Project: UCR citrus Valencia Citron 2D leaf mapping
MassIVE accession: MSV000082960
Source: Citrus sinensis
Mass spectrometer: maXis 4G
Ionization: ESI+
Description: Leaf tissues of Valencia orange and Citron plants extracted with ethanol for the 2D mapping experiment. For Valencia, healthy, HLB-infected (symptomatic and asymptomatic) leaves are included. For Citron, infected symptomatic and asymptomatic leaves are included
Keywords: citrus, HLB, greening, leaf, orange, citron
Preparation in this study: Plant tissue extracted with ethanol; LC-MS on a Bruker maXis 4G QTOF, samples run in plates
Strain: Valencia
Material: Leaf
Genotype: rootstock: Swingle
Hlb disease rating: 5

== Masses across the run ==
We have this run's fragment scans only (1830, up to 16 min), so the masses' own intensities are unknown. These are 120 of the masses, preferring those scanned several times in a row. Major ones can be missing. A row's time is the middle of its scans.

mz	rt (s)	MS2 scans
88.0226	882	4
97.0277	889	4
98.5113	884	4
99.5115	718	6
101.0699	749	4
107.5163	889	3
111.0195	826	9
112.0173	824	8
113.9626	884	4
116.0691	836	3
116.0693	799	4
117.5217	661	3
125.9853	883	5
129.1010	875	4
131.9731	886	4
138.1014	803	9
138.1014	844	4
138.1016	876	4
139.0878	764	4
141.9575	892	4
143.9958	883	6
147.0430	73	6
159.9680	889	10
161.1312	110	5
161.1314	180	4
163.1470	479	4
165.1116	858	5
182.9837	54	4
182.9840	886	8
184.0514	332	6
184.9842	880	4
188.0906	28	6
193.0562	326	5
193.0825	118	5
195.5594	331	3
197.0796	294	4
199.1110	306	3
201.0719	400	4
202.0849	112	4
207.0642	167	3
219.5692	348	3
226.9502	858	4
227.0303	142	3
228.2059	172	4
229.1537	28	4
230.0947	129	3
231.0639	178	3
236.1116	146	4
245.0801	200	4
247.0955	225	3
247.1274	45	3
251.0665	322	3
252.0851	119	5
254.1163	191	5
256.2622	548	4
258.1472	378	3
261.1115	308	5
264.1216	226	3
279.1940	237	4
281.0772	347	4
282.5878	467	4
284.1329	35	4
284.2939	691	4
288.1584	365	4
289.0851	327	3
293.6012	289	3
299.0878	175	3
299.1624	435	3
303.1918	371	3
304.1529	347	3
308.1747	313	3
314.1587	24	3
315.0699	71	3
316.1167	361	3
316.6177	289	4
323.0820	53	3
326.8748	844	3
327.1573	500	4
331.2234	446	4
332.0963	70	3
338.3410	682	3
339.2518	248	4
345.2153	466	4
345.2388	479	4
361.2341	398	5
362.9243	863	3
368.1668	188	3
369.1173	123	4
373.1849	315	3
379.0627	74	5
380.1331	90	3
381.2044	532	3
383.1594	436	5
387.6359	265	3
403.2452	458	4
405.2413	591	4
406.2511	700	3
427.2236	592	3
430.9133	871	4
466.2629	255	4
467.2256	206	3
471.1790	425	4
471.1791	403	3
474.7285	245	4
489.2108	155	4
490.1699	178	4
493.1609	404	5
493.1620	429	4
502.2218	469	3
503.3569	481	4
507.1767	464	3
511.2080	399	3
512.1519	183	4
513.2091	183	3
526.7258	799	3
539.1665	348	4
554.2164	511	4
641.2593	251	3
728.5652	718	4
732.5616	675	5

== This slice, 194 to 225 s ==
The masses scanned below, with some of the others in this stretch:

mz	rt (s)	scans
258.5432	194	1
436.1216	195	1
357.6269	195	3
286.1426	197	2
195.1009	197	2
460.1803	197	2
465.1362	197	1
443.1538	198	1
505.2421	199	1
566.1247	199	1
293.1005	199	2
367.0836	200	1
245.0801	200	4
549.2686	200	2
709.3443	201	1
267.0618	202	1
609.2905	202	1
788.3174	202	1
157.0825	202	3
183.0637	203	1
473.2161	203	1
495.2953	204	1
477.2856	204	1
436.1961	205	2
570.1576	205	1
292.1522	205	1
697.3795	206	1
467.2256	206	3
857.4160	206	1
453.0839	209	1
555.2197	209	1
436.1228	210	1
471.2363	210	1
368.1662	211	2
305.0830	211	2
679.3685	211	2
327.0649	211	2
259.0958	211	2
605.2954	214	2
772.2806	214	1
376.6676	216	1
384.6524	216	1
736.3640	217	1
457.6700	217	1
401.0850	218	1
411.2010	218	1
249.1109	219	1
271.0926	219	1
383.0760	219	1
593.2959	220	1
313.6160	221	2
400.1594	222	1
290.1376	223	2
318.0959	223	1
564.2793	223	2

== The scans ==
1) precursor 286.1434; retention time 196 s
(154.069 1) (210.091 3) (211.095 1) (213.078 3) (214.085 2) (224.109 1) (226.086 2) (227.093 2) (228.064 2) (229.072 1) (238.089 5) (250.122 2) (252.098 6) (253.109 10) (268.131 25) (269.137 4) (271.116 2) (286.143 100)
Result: Likely formula C17H19NO3 ([M+H]+, ion C17H20NO3+). (p = 0.93).
Annotated peaks:
286.143 = C17H20NO3+ precursor
268.131 = C17H18NO2+ (H2O lost)
250.122 = C17H16NO+ (2 H2O lost)
228.064 = C13H10NO3+ (C4H10 lost)
226.086 = C14H12NO2+ (C3H8O lost)
214.085 = C13H12NO2+ (C4H8O lost)
210.091 = C14H12NO+ (C3H8O2 lost)

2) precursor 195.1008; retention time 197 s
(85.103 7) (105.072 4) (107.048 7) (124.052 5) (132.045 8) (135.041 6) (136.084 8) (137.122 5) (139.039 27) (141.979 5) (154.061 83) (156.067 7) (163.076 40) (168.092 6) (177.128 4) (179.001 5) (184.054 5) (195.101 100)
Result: Composition C11H15O3+; not identified further. A better scan would help confirm this. (p = 0.98).
Annotated peaks:
195.101 = C11H15O3+ precursor
139.039 = C7H7O3+ (C4H8 lost)
107.048 = C7H7O+ (C4H8O2 lost)

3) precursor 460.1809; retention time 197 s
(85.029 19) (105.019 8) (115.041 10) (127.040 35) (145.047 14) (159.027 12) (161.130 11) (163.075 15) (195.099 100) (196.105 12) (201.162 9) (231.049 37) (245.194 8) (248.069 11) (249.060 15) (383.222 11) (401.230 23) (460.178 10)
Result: Composition C20H30NO11+; not identified further. (p = 0.96).
Annotated peaks:
460.178 = C20H30NO11+ precursor
249.060 = C9H13O8+
248.069 = C16H10NO2+
231.049 = C9H11O7+
201.162 = C15H21+
195.099 = C11H15O3+
163.075 = C10H11O2+
161.130 = C12H17+
159.027 = C6H7O5+
85.029 = C4H5O2+

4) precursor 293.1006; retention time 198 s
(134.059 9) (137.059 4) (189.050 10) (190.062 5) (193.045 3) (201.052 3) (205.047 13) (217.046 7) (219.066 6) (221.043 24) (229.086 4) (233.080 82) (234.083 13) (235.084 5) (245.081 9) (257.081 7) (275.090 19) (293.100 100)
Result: Likely formula C15H16O6 ([M+H]+, ion C15H17O6+). (p = 0.96).
Annotated peaks:
293.100 = C15H17O6+ precursor
275.090 = C15H15O5+ (H2O lost)
257.081 = C15H13O4+ (2 H2O lost)
245.081 = C14H13O4+ (CH4O2 lost)
233.080 = C13H13O4+ (C2H4O2 lost)
229.086 = C14H13O3+ (CH2O2 + H2O lost)
221.043 = C11H9O5+ (C4H8O lost)
205.047 = C11H9O4+ (C4H8O2 lost)
137.059 = C8H9O2+
Candidates for C15H16O6 [M+H]+, with the chance of each:
32% Grandmarin, COc1cc2c(c3oc(=O)ccc13)C(O)C(O)C(C)(C)O2
68% other

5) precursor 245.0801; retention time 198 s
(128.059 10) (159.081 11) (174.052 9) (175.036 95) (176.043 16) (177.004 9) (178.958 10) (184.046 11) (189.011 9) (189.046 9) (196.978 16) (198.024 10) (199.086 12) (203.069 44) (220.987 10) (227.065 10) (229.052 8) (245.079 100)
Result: Ion formula probably C14H13O4+. (p = 0.87). Class: Coumarins and derivatives.
Annotated peaks:
245.079 = C14H13O4+ precursor
203.069 = C12H11O3+ (C2H2O lost)
175.036 = C10H7O3+ (C4H6O lost)

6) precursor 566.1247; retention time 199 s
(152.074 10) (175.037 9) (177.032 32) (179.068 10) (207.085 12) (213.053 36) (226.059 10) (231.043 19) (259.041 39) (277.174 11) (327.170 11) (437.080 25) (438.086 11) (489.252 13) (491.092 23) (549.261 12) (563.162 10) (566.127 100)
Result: Precursor loses C2H5NO2 to 491.092, C5H7NO3 to 437.080.

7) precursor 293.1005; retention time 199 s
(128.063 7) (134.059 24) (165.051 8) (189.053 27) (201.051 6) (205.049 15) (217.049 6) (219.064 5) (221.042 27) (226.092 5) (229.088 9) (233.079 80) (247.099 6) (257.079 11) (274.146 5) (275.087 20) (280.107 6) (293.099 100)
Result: Likely formula C15H16O6 ([M+H]+, ion C15H17O6+). (p = 0.92). Class: Coumarins and derivatives.
Annotated peaks:
293.099 = C15H17O6+ precursor
275.087 = C15H15O5+ (H2O lost)
257.079 = C15H13O4+ (2 H2O lost)
233.079 = C13H13O4+ (C2H4O2 lost)
221.042 = C11H9O5+ (C4H8O lost)
219.064 = C12H11O4+ (C3H6O2 lost)
217.049 = C12H9O4+ (C3H8O2 lost)
205.049 = C11H9O4+ (C4H8O2 lost)
189.053 = C11H9O3+
Candidates for C15H16O6 [M+H]+, with the chance of each:
31% Grandmarin, COc1cc2c(c3oc(=O)ccc13)C(O)C(O)C(C)(C)O2
69% other

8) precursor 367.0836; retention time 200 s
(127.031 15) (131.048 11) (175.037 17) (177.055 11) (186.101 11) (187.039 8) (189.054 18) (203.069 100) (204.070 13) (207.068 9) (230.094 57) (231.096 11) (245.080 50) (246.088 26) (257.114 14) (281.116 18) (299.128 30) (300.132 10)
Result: Tentative formulas, best first: C18H15N4O3S+ 0.10.

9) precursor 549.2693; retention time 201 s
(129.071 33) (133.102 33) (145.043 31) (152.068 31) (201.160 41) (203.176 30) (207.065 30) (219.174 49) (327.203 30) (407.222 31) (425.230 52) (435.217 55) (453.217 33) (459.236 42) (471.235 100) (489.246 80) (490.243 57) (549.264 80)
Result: Ion formula probably C29H41O10+. A better scan would help confirm this.

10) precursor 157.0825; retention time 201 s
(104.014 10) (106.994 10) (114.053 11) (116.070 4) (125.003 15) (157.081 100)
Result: Ion formula probably C6H14NaO3+. The call may need more than this one scan.

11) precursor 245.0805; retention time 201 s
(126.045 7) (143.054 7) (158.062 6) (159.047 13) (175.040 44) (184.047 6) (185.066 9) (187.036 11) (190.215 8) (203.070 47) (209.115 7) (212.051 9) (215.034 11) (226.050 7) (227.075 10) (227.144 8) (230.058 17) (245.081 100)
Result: Ion formula probably C14H13O4+.

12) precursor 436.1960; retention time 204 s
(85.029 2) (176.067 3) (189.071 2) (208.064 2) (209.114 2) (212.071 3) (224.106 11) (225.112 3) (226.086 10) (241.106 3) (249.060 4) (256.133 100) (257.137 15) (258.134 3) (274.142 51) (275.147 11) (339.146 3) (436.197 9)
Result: Likely formula C22H29NO8 ([M+H]+, ion C22H30NO8+). (p = 0.96).
Annotated peaks:
436.197 = C22H30NO8+ precursor
274.142 = C16H20NO3+
256.133 = C16H18NO2+
226.086 = C14H12NO2+
224.106 = C15H14NO+

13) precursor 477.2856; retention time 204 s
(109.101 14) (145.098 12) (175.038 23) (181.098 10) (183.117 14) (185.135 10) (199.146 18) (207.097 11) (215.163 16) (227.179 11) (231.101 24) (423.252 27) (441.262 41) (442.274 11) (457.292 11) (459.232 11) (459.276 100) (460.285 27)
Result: Precursor loses H2O to 459.276, 2 H2O to 441.262, 3 H2O to 423.252. Small ions: 109.101 C8H13+. Tentative formulas, best first: C25H41N4O3S+ 0.10.

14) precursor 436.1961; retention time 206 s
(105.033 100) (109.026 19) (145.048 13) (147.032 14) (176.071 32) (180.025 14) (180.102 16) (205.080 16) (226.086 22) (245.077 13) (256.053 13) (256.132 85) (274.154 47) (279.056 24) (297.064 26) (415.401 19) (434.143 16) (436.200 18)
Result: Composition C22H30NO8+; not identified further. A better scan would help confirm this.

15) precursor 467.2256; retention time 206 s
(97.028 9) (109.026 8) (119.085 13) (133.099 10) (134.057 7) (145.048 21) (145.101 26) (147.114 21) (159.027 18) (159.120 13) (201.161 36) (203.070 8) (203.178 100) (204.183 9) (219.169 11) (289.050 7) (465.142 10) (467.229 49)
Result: Ion formula probably C24H35O9+. (p = 0.79).
Annotated peaks:
467.229 = C24H35O9+ precursor
203.178 = C15H23+
203.070 = C12H11O3+
201.161 = C15H21+
159.027 = C6H7O5+
145.101 = C11H13+
145.048 = C6H9O4+
133.099 = C10H13+
119.085 = C9H11+
97.028 = C5H5O2+

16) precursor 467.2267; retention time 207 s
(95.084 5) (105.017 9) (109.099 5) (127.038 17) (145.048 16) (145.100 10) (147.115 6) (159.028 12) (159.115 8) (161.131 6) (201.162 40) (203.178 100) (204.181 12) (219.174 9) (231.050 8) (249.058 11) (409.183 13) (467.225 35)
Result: Ion formula probably C24H35O9+. (p = 0.79).
Annotated peaks:
467.225 = C24H35O9+ precursor
409.183 = C21H29O8+ (C3H6O lost)
249.058 = C9H13O8+
219.174 = C15H23O+
203.178 = C15H23+
201.162 = C15H21+
161.131 = C12H17+
159.115 = C12H15+
159.028 = C6H7O5+
147.115 = C11H15+
145.100 = C11H13+
145.048 = C6H9O4+
127.038 = C6H7O3+
109.099 = C8H13+
105.017 = C3H5O4+
95.084 = C7H11+

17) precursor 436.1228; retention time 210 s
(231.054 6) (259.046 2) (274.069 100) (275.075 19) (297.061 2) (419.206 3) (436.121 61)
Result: Likely formula C20H21NO10 ([M+H]+, ion C20H22NO10+). (p = 0.90).
Annotated peaks:
436.121 = C20H22NO10+ precursor
274.069 = C14H12NO5+

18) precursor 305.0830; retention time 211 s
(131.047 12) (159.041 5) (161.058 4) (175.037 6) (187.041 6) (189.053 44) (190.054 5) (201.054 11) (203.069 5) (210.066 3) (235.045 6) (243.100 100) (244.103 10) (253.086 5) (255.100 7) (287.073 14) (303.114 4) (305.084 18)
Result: Precursor loses H2O to 287.073. Tentative formulas, best first: C16H17O4S+ 0.56. Under C16H17O4S+: assigned ions: 287.073 C16H15O3S+, 255.100 C16H15O3+, 243.100 C15H15O3+, 203.069 C12H11O3+, 201.054 C12H9O3+, 189.053 C11H9O3+, 187.041 C8H11O3S+, 175.037 C10H7O3+, 161.058 C10H9O2+, 131.047 C9H7O+.

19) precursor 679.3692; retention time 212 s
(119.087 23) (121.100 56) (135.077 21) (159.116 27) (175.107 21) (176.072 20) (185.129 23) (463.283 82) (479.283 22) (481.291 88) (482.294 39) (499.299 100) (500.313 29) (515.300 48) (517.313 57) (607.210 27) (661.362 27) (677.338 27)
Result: Ion formula probably C36H55O12+. Another ion of the same compound would help confirm this. (p = 0.58).
Annotated peaks:
517.313 = C30H45O7+
499.299 = C30H43O6+
481.291 = C30H41O5+
479.283 = C23H43O10+
463.283 = C23H43O9+
159.116 = C12H15+
121.100 = C9H13+

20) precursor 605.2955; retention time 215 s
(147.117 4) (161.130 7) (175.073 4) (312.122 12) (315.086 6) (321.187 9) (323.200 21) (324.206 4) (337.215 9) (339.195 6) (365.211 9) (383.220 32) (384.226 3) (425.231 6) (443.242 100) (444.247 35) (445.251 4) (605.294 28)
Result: Likely formula C32H44O11 ([M+H]+, ion C32H45O11+). (p = 0.72).
Annotated peaks:
605.294 = C32H45O11+ precursor
443.242 = C26H35O6+
425.231 = C26H33O5+
383.220 = C24H31O4+
339.195 = C22H27O3+
337.215 = C23H29O2+
323.200 = C22H27O2+
321.187 = C15H29O7+
315.086 = C17H15O6+
161.130 = C12H17+
Candidates for C32H44O11 [M+H]+, with the chance of each:
23% CC(=O)OC1C(c2ccc(=O)oc2)C2(C)CCC3C(CCC4CC(OC5OC(CO)C(O)C(O)C5O)CCC43C)C23OC13
7% CC(=O)OC1CC2(O)C3CCC4=CC(OC5OC(CO)C(O)C(O)C5O)CCC4(C)C3CCC2(C)C1c1ccc(=O)oc1
70% other

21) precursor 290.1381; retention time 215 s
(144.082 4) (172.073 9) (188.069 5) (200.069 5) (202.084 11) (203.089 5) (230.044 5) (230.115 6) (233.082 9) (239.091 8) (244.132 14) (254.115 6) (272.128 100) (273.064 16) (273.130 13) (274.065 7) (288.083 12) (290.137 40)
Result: Likely formula C16H19NO4 ([M+H]+, ion C16H20NO4+). (p = 0.96).
Annotated peaks:
290.137 = C16H20NO4+ precursor
272.128 = C16H18NO3+ (H2O lost)
254.115 = C16H16NO2+ (2 H2O lost)
244.132 = C15H18NO2+ (CH2O2 lost)
230.115 = C14H16NO2+ (C2H4O2 lost)
202.084 = C12H12NO2+ (C4H8O2 lost)
200.069 = C12H10NO2+ (C4H10O2 lost)
188.069 = C11H10NO2+
Candidates for C16H19NO4 [M+H]+, with the chance of each:
16% COc1c(CC(=O)C(C)(C)O)c(=O)n(C)c2ccccc12 (in silico)
84% other

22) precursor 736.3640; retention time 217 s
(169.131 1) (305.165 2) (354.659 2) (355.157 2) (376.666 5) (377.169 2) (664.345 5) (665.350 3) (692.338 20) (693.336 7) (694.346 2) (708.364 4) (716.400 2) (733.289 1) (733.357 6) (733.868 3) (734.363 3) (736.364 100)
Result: Likely formula C35H51N7O9 ([M+Na]+, ion C35H51N7NaO9+).

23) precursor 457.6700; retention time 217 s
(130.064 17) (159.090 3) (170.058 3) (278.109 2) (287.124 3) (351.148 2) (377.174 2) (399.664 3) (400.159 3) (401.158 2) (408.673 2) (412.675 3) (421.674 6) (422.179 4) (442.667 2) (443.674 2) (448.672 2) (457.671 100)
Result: Small ions: 130.064 C9H8N+.

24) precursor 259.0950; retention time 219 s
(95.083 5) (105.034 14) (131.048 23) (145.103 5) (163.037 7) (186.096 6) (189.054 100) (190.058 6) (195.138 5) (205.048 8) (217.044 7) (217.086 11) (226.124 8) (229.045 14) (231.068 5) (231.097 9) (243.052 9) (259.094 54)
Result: Likely formula C15H14O4 ([M+H]+, ion C15H15O4+). (p = 0.95). Class: Coumarins and derivatives.
Annotated peaks:
259.094 = C15H15O4+ precursor
217.086 = C13H13O3+ (C2H2O lost)
205.048 = C11H9O4+ (C4H6 lost)
189.054 = C11H9O3+ (C4H6O lost)
163.037 = C9H7O3+ (C6H8O lost)
131.048 = C9H7O+
Candidates for C15H14O4 [M+H]+, with the chance of each:
31% 2-(7-methoxy-2-oxochromen-8-yl)-3-methylbut-2-enal, COc1ccc2ccc(=O)oc2c1C(C=O)=C(C)C
69% other

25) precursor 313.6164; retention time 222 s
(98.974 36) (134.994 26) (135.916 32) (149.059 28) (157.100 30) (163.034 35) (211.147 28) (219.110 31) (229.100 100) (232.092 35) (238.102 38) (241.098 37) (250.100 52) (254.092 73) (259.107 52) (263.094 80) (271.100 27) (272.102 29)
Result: No annotation.

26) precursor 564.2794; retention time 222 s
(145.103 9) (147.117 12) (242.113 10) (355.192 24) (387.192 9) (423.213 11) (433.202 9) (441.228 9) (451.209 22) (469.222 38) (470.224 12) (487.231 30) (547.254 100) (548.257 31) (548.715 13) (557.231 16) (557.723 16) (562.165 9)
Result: Likely formula C29H38O10 ([M+NH4]+, ion C29H42NO10+). A better scan would help confirm this. (p = 0.72).
Annotated peaks:
547.254 = C29H39O10+ (NH3 lost)
487.231 = C27H35O8+ (C2H7NO2 lost)
469.222 = C27H33O7+
451.209 = C27H31O6+
433.202 = C20H33O10+
423.213 = C26H31O5+
387.192 = C26H27O3+
355.192 = C15H31O9+

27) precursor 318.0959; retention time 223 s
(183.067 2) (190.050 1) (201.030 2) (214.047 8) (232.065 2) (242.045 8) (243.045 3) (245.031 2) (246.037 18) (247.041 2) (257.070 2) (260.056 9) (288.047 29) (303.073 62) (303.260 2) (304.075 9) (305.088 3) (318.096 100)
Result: Likely formula C16H15NO6 ([M+H]+, ion C16H16NO6+). (p = 0.97).
Annotated peaks:
318.096 = C16H16NO6+ precursor
288.047 = C14H10NO6+ (C2H6 lost)
246.037 = C12H8NO5+ (C4H8O lost)
242.045 = C13H8NO4+ (C3H8O2 lost)
214.047 = C12H8NO3+

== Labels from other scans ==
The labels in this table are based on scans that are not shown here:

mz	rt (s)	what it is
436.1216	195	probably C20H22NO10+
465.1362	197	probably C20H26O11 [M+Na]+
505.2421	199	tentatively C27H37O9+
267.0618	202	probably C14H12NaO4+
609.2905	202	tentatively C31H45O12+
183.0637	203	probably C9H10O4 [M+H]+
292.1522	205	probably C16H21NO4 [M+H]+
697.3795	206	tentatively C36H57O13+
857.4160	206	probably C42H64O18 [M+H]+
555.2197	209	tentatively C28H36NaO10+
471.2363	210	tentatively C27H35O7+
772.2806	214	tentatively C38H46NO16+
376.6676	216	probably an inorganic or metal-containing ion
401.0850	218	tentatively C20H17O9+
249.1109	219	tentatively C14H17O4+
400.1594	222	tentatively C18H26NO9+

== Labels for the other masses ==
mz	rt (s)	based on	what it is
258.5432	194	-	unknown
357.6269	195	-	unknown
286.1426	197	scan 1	probably C17H19NO3 [M+H]+
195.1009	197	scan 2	probably C11H15O3+
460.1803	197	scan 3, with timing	probably [M+NH4]+ of the molecule that gives 465.1362 (C20H26O11)
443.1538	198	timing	probably [M+H]+ of the molecule that gives 465.1362 (C20H26O11)
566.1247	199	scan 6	unknown
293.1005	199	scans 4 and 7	probably C15H16O6 [M+H]+
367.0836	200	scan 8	unknown
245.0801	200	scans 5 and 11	tentatively C14H13O4+
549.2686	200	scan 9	tentatively C29H41O10+
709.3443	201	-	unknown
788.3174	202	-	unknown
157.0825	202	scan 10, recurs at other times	tentatively C6H14NaO3+ (perhaps background, or a peak's tail)
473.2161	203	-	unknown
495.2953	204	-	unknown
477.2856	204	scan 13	unknown
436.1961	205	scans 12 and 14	probably C22H29NO8 [M+H]+
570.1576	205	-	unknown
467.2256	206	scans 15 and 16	tentatively C24H35O9+
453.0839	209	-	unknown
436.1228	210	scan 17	probably C20H21NO10 [M+H]+
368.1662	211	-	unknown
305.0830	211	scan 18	unknown
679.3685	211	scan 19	tentatively C36H55O12+
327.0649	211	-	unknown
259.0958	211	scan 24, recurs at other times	probably C15H14O4 [M+H]+ (perhaps background, or a peak's tail)
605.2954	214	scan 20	probably C32H44O11 [M+H]+
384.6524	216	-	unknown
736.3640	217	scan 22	probably C35H51N7O9 [M+Na]+
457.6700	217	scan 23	unknown
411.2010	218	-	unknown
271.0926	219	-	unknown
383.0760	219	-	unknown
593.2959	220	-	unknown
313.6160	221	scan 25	unknown
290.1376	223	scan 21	probably C16H19NO4 [M+H]+
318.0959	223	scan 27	probably C16H15NO6 [M+H]+
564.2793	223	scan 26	probably C29H38O10 [M+NH4]+

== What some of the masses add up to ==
- At 197 s, 3 masses probably come from one molecule, C20H26O11: 465.1362 [M+Na]+, 443.1538 [M+H]+ and 460.1803 [M+NH4]+.